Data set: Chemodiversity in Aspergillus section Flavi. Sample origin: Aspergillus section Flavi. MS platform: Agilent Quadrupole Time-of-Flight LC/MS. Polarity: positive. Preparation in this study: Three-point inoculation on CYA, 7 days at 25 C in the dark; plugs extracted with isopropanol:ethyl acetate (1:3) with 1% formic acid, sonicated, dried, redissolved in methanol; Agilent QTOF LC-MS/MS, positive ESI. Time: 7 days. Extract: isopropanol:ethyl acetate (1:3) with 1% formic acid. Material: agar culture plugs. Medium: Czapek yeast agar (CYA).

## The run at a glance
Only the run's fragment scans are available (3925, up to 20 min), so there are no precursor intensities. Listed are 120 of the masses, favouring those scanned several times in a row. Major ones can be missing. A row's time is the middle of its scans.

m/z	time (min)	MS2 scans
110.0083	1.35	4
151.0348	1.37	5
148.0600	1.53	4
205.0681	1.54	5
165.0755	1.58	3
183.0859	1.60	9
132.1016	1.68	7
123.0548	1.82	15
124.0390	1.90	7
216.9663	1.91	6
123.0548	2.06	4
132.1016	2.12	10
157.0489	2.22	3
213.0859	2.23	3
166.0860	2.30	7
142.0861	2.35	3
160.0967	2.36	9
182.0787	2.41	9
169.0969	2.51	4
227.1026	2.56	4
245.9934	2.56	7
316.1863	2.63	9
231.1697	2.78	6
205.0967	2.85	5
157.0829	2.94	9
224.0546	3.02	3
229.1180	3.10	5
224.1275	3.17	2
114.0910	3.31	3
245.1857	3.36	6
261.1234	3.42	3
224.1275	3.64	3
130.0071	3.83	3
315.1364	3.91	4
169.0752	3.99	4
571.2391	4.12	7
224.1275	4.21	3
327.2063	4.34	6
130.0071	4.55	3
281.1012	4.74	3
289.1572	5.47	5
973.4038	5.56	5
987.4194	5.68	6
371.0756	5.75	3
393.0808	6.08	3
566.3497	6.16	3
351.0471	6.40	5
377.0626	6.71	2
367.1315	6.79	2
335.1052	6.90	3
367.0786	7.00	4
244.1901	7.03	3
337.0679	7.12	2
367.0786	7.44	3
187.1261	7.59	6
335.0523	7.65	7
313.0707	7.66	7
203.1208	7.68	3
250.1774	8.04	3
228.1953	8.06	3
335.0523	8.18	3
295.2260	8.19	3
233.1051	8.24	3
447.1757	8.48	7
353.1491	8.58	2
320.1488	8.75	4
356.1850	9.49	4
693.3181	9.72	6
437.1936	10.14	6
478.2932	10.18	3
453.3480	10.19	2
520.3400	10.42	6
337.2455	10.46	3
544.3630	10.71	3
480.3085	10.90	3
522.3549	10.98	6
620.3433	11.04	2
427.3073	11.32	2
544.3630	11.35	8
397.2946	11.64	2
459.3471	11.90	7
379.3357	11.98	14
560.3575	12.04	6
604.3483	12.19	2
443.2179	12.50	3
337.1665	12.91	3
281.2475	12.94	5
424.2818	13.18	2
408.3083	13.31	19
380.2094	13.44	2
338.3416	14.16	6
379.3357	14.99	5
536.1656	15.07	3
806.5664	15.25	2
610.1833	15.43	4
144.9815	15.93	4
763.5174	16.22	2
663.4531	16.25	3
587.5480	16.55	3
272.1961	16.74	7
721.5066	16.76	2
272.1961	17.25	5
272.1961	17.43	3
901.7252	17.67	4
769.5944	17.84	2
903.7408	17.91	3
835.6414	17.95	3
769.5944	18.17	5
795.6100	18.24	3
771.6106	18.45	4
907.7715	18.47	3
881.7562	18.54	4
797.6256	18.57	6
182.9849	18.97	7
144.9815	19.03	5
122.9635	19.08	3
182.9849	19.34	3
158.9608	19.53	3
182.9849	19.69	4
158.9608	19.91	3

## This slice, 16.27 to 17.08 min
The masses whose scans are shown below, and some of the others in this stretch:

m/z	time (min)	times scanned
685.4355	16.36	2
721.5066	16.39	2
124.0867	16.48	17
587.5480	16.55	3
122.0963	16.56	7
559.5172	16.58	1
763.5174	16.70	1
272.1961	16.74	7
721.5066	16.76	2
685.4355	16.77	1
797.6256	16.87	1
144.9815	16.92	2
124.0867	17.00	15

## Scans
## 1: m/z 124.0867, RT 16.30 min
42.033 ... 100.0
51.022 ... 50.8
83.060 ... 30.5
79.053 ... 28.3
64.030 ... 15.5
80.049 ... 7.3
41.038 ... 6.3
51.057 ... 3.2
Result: Composition C6H10N3+; not identified further.
Fragment ions:
m/z 41.038 C3H5+ (C3H5N3 lost)
m/z 42.033 C2H4N+ (C4H6N2 lost)
m/z 51.022 C4H3+ (C2H7N3 lost)
m/z 80.049 C5H6N+ (CH4N2 lost)
m/z 83.060 C4H7N2+ (C2H3N lost)

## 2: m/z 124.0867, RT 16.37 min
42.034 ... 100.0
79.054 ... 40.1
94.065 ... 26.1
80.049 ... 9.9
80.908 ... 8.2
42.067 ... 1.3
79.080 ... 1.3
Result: Composition C6H10N3+; not identified further.
Fragment ions:
m/z 42.034 C2H4N+ (C4H6N2 lost)
m/z 80.049 C5H6N+ (CH4N2 lost)

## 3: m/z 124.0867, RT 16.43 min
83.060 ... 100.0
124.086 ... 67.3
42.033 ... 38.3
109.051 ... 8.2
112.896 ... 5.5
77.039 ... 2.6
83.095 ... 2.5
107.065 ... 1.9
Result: Composition C6H10N3+; not identified further.
Fragment ions:
m/z 42.033 C2H4N+ (C4H6N2 lost)
m/z 83.060 C4H7N2+ (C2H3N lost)
m/z 124.086 precursor

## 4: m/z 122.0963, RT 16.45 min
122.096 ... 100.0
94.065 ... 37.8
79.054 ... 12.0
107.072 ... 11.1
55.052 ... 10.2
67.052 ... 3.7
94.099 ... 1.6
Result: Likely formula C8H11N ([M+H]+, ion C8H12N+). Likely class: Pyridines and derivatives. A better scan would help confirm this.
Chance of each structure for C8H11N [M+H]+:
2,4,6-Trimethylpyridine, Cc1cc(C)nc(C)c1 (0.46)
2,3,6-trimethylpyridine, Cc1ccc(C)c(C)n1 (0.06)
not listed (0.48)
Fragment ions:
m/z 79.054 C6H7+ (C2H5N lost)
m/z 94.065 C6H8N+ (C2H4 lost)
m/z 122.096 precursor

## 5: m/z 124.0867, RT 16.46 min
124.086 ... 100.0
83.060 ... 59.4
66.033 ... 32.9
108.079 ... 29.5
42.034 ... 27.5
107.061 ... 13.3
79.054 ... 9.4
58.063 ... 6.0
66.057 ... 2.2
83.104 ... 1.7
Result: Composition C6H10N3+; not identified further.
Fragment ions:
m/z 42.034 C2H4N+ (C4H6N2 lost)
m/z 66.033 C4H4N+ (C2H6N2 lost)
m/z 83.060 C4H7N2+ (C2H3N lost)
m/z 107.061 C6H7N2+ (NH3 lost)
m/z 124.086 precursor

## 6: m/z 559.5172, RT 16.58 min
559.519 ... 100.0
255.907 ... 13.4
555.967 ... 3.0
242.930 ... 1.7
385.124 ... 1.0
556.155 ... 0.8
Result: Reads as inorganic or metal-containing ion.

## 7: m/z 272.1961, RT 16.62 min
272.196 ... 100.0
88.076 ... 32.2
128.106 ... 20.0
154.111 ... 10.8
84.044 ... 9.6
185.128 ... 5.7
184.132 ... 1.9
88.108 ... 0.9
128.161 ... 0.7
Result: Tentative composition C13H26N3O3+. A better scan would help confirm this.
Fragment ions:
m/z 84.044 C4H6NO+
m/z 88.076 C4H10NO+
m/z 128.106 C7H14NO+
m/z 184.132 C10H18NO2+ (C3H8N2O lost)
m/z 185.128 C9H17N2O2+ (C4H9NO lost)
m/z 272.196 precursor

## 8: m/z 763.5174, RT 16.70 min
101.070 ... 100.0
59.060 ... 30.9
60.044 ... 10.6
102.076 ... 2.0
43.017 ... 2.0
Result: By mass alone: 101.070 C4H9N2O+, 60.044 C2H6NO+, 59.060 C2H7N2+.

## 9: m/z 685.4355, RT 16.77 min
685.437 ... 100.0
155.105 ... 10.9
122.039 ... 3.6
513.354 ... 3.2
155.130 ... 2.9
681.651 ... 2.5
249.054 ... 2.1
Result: Composition C42H63NaO4P+; not identified further. Another ion of the same compound would help confirm this.

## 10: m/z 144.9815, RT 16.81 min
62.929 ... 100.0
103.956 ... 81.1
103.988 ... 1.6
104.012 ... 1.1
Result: Tentative composition C2H7ClO3P+. A better scan would help confirm this. Some main peaks are unassigned, so the spectrum may be mixed.

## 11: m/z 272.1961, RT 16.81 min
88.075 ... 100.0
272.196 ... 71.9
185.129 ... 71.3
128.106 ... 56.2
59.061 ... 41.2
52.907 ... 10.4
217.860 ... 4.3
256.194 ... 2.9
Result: Tentative composition C13H26N3O3+. A better scan would help confirm this.
Fragment ions:
m/z 59.061 C2H7N2+
m/z 88.075 C4H10NO+
m/z 128.106 C7H14NO+
m/z 272.196 precursor

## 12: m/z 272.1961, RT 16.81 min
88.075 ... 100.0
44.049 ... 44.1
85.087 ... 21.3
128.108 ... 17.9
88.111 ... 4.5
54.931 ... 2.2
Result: Tentative composition C13H26N3O3+. A better scan would help confirm this.
Fragment ions:
m/z 44.049 C2H6N+
m/z 88.075 C4H10NO+

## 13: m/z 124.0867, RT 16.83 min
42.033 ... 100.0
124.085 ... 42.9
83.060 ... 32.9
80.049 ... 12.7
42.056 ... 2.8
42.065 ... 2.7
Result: Composition C6H10N3+; not identified further. A better scan would help confirm this.
Fragment ions:
m/z 42.033 C2H4N+ (C4H6N2 lost)
m/z 80.049 C5H6N+ (CH4N2 lost)
m/z 83.060 C4H7N2+ (C2H3N lost)

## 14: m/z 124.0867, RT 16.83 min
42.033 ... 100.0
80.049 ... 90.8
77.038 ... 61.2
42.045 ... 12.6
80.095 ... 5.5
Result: Likely formula C6H9N3 ([M+H]+, ion C6H10N3+).
Chance of each structure for C6H9N3 [M+H]+:
3a,4,7,7a-tetrahydro-3H-imidazo[4,5-c]pyridine, C1=NCC2NC=NC2C1 (0.06)
2,3,3a,7a-tetrahydro-1H-pyrazolo[4,3-b]pyridine, C1=CC2NNCC2N=C1 (0.04)
4-methylpyridine-2,3-diamine, Cc1ccnc(N)c1N (0.04)
not listed (0.86)
Fragment ions:
m/z 42.033 C2H4N+ (C4H6N2 lost)
m/z 80.049 C5H6N+ (CH4N2 lost)

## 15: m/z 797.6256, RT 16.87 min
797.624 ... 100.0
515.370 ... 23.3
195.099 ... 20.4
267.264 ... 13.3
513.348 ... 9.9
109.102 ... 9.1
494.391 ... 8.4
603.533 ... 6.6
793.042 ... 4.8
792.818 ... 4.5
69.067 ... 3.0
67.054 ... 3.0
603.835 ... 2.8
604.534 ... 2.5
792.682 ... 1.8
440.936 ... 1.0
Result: Tentative composition C48H86NaO7+.
Fragment ions:
m/z 67.054 C5H7+
m/z 109.102 C8H13+
m/z 195.099 C9H16NaO3+
m/z 515.370 C30H52NaO5+
m/z 797.624 precursor

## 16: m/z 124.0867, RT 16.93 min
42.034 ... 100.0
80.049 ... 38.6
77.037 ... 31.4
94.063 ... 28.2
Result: Likely formula C6H9N3 ([M+H]+, ion C6H10N3+).
Fragment ions:
m/z 42.034 C2H4N+ (C4H6N2 lost)
m/z 80.049 C5H6N+ (CH4N2 lost)

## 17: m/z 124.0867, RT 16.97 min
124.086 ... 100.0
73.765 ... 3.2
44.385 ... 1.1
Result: Composition C6H10N3+; not identified further. A better scan would help confirm this.

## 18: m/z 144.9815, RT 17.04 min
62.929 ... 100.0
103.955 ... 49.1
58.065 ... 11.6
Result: Tentative composition C2H7ClO3P+. Some main peaks are unassigned, so the spectrum may be mixed.

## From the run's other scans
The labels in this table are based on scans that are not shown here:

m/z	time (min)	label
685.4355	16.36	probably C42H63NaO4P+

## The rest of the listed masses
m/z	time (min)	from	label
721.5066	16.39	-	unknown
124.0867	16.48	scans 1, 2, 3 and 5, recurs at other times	C6H10N3+ (perhaps background, or a peak's tail)
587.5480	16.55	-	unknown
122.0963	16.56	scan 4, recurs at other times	probably C8H11N [M+H]+ (perhaps background, or a peak's tail)
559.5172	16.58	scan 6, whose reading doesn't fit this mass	unknown
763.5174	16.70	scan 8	unknown
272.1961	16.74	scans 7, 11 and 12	tentatively C13H26N3O3+
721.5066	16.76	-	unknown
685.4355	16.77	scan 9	probably C42H63NaO4P+
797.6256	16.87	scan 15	tentatively C48H86NaO7+
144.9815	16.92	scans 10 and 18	tentatively C2H7ClO3P+ (the spectrum may be mixed)
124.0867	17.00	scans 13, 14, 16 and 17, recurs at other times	probably C6H9N3 [M+H]+ (perhaps background, or a peak's tail)